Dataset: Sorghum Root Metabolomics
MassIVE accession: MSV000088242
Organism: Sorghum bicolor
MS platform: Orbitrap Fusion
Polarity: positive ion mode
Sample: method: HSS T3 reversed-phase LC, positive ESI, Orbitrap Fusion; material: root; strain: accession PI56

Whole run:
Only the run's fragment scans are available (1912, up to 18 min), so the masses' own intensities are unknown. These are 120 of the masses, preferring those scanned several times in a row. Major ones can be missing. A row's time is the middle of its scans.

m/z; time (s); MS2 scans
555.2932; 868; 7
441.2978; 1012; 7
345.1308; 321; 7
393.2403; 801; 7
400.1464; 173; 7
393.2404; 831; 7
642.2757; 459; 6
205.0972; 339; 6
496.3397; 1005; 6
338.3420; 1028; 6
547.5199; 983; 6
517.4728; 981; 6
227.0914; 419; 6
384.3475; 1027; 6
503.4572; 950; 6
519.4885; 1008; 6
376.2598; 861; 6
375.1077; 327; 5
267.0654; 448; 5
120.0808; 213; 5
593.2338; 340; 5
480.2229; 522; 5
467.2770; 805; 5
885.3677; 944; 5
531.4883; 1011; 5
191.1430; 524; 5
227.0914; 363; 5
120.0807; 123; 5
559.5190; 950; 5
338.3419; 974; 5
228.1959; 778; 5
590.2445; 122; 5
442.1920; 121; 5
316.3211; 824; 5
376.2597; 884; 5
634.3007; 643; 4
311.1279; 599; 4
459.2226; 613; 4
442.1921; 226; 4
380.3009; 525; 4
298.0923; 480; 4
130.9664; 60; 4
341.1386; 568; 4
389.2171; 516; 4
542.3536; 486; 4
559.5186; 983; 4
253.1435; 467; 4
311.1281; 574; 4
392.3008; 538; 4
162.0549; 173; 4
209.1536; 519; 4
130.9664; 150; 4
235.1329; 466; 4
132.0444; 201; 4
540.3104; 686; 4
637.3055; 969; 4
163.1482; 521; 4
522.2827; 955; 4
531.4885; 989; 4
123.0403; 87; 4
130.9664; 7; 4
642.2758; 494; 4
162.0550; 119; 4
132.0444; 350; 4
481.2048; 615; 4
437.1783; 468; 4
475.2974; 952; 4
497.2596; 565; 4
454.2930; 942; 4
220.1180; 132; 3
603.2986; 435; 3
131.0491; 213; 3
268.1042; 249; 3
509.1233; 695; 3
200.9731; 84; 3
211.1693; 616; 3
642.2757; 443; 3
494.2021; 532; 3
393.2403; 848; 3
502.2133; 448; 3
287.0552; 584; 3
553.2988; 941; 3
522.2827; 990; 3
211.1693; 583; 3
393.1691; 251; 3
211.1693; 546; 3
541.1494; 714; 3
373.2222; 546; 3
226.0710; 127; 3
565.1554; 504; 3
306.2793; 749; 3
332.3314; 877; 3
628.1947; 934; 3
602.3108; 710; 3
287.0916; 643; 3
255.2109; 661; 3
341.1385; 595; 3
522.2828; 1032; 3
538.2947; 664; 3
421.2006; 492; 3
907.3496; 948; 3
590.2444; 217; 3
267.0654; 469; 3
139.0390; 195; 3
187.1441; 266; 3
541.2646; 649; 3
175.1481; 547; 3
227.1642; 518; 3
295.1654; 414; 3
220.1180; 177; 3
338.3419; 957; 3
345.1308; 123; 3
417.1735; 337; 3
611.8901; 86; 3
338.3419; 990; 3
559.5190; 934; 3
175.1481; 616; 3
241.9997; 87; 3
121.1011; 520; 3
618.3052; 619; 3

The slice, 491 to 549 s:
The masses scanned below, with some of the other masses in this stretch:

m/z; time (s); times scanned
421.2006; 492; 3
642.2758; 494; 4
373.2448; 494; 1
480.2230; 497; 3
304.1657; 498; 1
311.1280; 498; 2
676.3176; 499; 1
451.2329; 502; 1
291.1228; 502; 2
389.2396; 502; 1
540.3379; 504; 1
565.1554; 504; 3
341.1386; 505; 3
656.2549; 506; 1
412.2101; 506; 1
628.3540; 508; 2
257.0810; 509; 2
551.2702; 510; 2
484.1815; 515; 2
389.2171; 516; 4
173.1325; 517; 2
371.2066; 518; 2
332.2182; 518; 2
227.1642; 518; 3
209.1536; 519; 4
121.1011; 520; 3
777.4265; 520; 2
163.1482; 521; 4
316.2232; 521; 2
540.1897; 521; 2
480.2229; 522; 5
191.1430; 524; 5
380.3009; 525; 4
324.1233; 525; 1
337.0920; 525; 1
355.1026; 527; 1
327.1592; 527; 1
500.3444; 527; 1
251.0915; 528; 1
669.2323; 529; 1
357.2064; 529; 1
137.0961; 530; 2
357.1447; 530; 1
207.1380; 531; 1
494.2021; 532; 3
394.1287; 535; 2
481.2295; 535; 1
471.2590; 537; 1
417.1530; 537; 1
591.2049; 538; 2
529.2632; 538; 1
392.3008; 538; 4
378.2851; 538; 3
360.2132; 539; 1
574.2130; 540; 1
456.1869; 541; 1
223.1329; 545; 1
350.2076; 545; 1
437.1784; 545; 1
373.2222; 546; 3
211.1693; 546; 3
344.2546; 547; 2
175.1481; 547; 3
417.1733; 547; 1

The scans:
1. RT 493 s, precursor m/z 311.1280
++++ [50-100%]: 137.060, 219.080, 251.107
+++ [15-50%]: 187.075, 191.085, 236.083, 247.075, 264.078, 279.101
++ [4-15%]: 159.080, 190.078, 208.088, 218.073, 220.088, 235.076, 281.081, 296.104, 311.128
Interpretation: Losses from the precursor: CH4O to 279.101, C2H4O2 to 251.107. Ion formula C19H19O4+; adduct and structure open. (p = 1.00)

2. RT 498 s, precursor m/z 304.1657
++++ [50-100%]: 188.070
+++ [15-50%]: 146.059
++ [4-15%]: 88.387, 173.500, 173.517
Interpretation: Likely formula C16H21N3O3 ([M+H]+, ion C16H22N3O3+). This scan alone may not settle the call. (p = 0.83).
Possible structures for C16H21N3O3 [M+H]+ (probability): Val-trp, CC(C)C(N)C(=O)NC(Cc1c[nH]c2ccccc12)C(=O)O: 0.10; none of these: 0.90

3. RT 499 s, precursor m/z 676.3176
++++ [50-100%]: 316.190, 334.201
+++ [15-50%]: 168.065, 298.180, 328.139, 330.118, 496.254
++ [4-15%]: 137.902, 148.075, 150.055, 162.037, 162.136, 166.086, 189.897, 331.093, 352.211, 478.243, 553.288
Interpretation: Losses from the precursor: C12H20O10 to 352.211. By mass alone: 168.065 C8H10NO3+, 166.086 C9H12NO2+. No formula scored well. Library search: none.

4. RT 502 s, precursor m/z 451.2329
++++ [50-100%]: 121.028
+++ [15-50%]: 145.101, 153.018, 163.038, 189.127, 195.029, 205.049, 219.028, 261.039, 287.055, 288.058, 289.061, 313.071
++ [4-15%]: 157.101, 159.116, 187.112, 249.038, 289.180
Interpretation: Losses from the precursor: C6H10O5 to 289.180. By mass alone: 159.116 C12H15+, 157.101 C12H13+, 145.101 C11H13+. No formula scored well. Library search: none.

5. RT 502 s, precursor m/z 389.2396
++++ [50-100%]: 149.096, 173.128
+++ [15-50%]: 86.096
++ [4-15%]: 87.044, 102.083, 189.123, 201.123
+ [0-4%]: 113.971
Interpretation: Assigned product ions: 201.123 C9H17N2O3+, 189.123 C8H17N2O3+, 173.128 C8H17N2O2+, 149.096 C10H13O+, 87.044 C4H7O2+, 86.096 C5H12N+. Likely formula C17H32N4O6 ([M+H]+, ion C17H33N4O6+). (p = 0.78) Likely class: Polypeptides.

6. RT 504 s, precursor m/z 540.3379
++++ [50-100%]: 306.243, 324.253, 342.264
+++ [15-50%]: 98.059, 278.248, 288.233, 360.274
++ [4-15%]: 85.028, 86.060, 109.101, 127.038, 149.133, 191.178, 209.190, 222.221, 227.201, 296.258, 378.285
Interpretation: Losses from the precursor: C6H12O6 to 360.274. Tentative composition C25H50NO11+.

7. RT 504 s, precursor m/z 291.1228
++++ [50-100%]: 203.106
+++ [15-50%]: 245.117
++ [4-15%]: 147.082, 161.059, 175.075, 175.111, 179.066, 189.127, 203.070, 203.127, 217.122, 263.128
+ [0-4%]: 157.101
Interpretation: Assigned product ions: 245.117 C15H17O3+, 203.106 C13H15O2+, 175.111 C12H15O+. Likely formula C16H18O5 ([M+H]+, ion C16H19O5+). (p = 0.74).
Possible structures for C16H18O5 [M+H]+ (probability): Oidiolactone L, CC12CCCC3(C)c4cc(=O)occ4C(O)C(OC1=O)C23: 0.17; CC=CC12C(=O)OC3(C)OC4(C)OC(=O)C(=CC1C)C4C32: 0.06; none of these: 0.77

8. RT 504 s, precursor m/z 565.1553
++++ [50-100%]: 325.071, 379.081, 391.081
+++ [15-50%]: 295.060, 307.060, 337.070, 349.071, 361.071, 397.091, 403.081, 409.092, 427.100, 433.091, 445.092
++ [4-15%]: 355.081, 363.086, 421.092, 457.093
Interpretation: Assigned ions: 433.091 C24H17O8+, 427.100 C22H19O9+, 307.060 C18H11O5+, 295.060 C17H11O5+. Ion formula C26H29O14+; adduct and structure open.

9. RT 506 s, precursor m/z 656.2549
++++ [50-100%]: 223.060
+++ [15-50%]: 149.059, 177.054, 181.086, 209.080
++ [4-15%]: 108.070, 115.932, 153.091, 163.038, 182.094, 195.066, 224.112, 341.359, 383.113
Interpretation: Tentative composition C30H42NO15+. (p = 0.82)

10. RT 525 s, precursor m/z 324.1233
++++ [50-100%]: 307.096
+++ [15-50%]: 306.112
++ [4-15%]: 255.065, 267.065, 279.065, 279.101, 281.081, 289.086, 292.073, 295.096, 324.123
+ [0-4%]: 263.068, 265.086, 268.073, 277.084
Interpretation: Ion formula C19H18NO4+; adduct and structure open. (p = 1.00)

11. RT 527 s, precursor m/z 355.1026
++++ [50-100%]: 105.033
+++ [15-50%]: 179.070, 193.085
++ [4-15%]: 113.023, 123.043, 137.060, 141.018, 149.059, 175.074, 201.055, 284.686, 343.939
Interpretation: Ion formula C16H19O9+; adduct and structure open. (p = 0.99)

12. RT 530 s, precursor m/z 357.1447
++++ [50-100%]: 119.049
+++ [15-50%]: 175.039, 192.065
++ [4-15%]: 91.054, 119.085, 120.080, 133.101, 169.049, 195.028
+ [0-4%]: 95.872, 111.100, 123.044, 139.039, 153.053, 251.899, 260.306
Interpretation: Likely formula C19H20N2O5 ([M+H]+, ion C19H21N2O5+). (p = 0.75).
Possible structures for C19H20N2O5 [M+H]+ (probability): NC(Cc1ccc(C(=O)NC(Cc2ccccc2)C(=O)O)cc1)C(=O)O (in silico): 0.14; none of these: 0.86

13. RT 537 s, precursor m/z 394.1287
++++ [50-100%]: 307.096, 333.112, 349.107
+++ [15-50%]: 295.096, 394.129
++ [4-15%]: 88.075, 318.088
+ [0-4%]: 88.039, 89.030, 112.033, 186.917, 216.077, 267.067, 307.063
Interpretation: Assigned product ions: 349.107 C21H17O5+, 333.112 C21H17O4+, 307.096 C19H15O4+, 295.096 C18H15O4+, 88.075 C4H10NO+. Tentative composition C22H20NO6+. (p = 0.60)

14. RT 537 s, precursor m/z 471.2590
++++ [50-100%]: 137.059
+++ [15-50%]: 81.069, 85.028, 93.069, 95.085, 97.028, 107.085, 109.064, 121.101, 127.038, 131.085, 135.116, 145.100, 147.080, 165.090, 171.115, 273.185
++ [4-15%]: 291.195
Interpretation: Fragments: 273.185 C18H25O2+, 147.080 C10H11O+, 137.059 C8H9O2+, 121.101 C9H13+, 109.064 C7H9O+, 85.028 C4H5O2+. Ion formula C24H39O9+; adduct and structure open. (p = 0.97)

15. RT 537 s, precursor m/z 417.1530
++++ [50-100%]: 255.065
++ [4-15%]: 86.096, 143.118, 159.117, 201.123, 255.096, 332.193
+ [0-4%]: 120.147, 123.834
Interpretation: By mass alone: 143.118 C7H15N2O+, 86.096 C5H12N+. No formula scored well. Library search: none.

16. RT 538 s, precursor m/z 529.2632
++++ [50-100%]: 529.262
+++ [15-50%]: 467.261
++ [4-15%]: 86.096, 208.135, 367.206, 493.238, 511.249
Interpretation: By mass alone: 86.096 C5H12N+. Often a marker: 86.096 (leucine or isoleucine immonium); isomers are possible. Tentative formulas, best first: C28H35F2N4O4+ 0.10. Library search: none.

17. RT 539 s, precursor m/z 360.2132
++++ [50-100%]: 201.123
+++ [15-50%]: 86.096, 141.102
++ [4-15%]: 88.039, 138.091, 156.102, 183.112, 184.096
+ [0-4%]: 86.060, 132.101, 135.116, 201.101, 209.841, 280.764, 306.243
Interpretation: Likely formula C16H29N3O6 ([M+H]+, ion C16H30N3O6+). (p = 0.99). Likely class: Polypeptides.
Possible structures for C16H29N3O6 [M+H]+ (probability): Asp-Ile-Ile, CCC(C)C(NC(=O)C(NC(=O)C(N)CC(=O)O)C(C)CC)C(=O)O: 0.11; Asp-Leu-Ile, CCC(C)C(NC(=O)C(CC(C)C)NC(=O)C(N)CC(=O)O)C(=O)O: 0.08; Asp-Leu-Leu, CC(C)CC(NC(=O)C(CC(C)C)NC(=O)C(N)CC(=O)O)C(=O)O: 0.07; Asp-Ile-Leu, CCC(C)C(NC(=O)C(N)CC(=O)O)C(=O)NC(CC(C)C)C(=O)O: 0.07; none of these: 0.67

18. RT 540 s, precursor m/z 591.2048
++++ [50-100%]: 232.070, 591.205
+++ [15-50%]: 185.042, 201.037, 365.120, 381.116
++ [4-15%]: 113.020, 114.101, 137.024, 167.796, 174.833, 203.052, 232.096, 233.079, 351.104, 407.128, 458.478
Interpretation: Peaks explained: 381.116 C18H21O9+, 365.120 C16H22NaO8+, 203.052 C6H12NaO6+, 201.037 C6H10NaO6+, 185.042 C6H10NaO5+, 113.020 C3H6NaO3+. Likely formula C27H36O13 ([M+Na]+, ion C27H36NaO13+). (p = 0.95).
Possible structures for C27H36O13 [M+Na]+ (probability): Guaiacylglycerol beta-sinapyl ether 7-O-glucoside, COc1cc(C(OC2OC(CO)C(O)C(O)C2O)C(CO)Oc2c(OC)cc(C=CCO)cc2OC)ccc1O: 0.11; COc1cc(C(O)C(COC2OC(CO)C(O)C(O)C2O)Oc2c(OC)cc(C=CCO)cc2OC)ccc1O: 0.07; Citrusin B, COc1cc(C(O)C(CO)Oc2c(OC)cc(C=CCO)cc2OC)ccc1OC1OC(CO)C(O)C(O)C1O: 0.06; none of these: 0.76

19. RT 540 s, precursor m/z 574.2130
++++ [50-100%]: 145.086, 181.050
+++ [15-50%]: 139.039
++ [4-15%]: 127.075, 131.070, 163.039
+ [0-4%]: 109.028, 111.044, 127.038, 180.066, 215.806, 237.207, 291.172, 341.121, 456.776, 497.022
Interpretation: By mass alone: 145.086 C7H13O3+, 139.039 C7H7O3+, 131.070 C6H11O3+, 127.075 C7H11O2+. No formula scored well. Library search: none.

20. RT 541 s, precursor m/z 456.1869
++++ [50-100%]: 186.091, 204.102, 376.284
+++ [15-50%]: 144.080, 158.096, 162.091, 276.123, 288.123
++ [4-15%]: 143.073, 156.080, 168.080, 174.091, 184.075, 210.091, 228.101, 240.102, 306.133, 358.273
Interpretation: Likely formula C21H29NO10 ([M+H]+, ion C21H30NO10+). (p = 0.94)

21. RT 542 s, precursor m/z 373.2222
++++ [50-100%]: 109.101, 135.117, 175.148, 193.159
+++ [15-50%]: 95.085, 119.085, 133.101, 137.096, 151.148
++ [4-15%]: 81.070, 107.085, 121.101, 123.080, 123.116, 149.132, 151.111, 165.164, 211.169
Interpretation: Losses from the precursor: C6H12O6 to 193.159. Fragment formulas: 193.159 C13H21O+, 175.148 C13H19+, 135.117 C10H15+, 109.101 C8H13+. Likely formula C19H32O7 ([M+H]+, ion C19H33O7+). (p = 0.97). Likely class: Fatty Acyls.
Possible structures for C19H32O7 [M+H]+ (probability): CC1=CC(=O)CC(C)(C)C1CCC(C)OC1OC(CO)C(O)C(O)C1O: 0.12; none of these: 0.88

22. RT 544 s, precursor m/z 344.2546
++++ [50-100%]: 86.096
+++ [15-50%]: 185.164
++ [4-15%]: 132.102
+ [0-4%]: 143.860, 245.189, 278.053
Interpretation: Tentatively Val-Leu-Ile, CCC(C)C(NC(=O)C(CC(C)C)NC(=O)C(N)C(C)C)C(=O)O or a related isomer (C17H33N3O4, [M+H]+). (p = 0.51)

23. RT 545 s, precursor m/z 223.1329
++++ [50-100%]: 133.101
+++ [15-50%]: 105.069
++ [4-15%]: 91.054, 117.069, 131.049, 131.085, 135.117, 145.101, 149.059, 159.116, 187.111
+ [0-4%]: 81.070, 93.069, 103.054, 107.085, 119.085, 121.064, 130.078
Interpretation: Assigned ions: 159.116 C12H15+, 149.059 C9H9O2+, 145.101 C11H13+, 133.101 C10H13+, 105.069 C8H9+, 91.054 C7H7+. Ion formula C13H19O3+; adduct and structure open. (p = 1.00)

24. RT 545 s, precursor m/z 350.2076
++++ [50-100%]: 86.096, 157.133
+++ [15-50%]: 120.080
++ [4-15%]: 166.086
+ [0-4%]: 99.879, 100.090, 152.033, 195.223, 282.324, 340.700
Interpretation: Assigned product ions: 166.086 C9H12NO2+, 157.133 C8H17N2O+, 120.080 C8H10N+, 86.096 C5H12N+. [M+H]+ of C18H27N3O4; probably Ile-Ala-Phe, CCC(C)C(N)C(=O)NC(C)C(=O)NC(Cc1ccccc1)C(=O)O or a near isomer. (p = 0.71) Likely class: Polypeptides.

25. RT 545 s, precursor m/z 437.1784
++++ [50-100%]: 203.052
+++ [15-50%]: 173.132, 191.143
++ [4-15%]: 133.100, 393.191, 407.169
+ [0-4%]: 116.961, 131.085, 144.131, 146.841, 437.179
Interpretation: Fragments: 203.052 C6H12NaO6+, 191.143 C13H19O+, 173.132 C13H17+, 133.100 C10H13+. Likely formula C20H30O9 ([M+Na]+, ion C20H30NaO9+). (p = 0.84)

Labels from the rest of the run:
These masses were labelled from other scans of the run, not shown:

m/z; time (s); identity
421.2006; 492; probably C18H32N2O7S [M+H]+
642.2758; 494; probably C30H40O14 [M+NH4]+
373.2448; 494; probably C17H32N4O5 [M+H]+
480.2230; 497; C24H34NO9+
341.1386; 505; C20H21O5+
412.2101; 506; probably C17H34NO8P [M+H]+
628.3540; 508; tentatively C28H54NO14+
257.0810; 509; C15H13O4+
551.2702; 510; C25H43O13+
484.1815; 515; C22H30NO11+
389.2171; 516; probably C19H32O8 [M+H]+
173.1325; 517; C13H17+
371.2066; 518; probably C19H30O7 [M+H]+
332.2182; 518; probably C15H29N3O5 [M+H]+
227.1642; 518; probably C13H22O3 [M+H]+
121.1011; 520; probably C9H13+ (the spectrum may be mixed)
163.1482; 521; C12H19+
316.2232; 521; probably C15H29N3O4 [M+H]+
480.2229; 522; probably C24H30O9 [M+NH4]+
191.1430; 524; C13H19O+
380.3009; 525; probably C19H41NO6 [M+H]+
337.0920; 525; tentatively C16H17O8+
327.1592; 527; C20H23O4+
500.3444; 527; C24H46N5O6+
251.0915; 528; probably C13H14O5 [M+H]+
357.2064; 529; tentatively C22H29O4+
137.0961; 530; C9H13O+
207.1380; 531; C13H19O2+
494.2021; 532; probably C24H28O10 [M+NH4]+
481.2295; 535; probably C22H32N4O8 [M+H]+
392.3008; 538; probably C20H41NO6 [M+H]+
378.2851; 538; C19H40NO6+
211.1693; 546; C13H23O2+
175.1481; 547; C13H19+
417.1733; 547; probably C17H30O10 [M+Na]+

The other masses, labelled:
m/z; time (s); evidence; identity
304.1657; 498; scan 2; probably C16H21N3O3 [M+H]+
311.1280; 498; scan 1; C19H19O4+
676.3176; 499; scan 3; unlabelled
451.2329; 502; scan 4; unlabelled
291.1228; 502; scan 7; probably C16H18O5 [M+H]+
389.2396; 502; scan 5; probably C17H32N4O6 [M+H]+
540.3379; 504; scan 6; tentatively C25H50NO11+
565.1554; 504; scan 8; probably C26H29O14+
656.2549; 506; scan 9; tentatively C30H42NO15+
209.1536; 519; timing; probably [M+H-H2O]+ of the molecule that gives 227.1642 (C13H22O3)
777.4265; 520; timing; probably [2M+H]+ of the molecule that gives 389.2171 (C19H32O8)
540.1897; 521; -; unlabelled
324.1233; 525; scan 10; C19H18NO4+
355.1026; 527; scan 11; C16H19O9+
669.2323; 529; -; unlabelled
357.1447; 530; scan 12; probably C19H20N2O5 [M+H]+
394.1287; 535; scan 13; tentatively C22H20NO6+
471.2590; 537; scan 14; C24H39O9+
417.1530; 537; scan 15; unlabelled
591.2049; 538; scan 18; probably C27H36O13 [M+Na]+
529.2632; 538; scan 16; unlabelled
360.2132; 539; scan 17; probably C16H29N3O6 [M+H]+
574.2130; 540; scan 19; unlabelled
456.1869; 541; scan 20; probably C21H29NO10 [M+H]+
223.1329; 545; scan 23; C13H19O3+
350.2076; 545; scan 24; likely Ile-Ala-Phe or an isomer, C18H27N3O4 [M+H]+
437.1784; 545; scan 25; probably C20H30O9 [M+Na]+
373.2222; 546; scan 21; probably C19H32O7 [M+H]+
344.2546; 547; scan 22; tentatively Val-Leu-Ile or an isomer, C17H33N3O4 [M+H]+

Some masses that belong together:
- At 516 s, 2 masses probably come from one molecule, C19H32O8: 389.2171 [M+H]+ and 777.4265 [2M+H]+.
- At 518 s, 2 masses probably come from one molecule, C13H22O3: 227.1642 [M+H]+ and 209.1536 [M+H-H2O]+.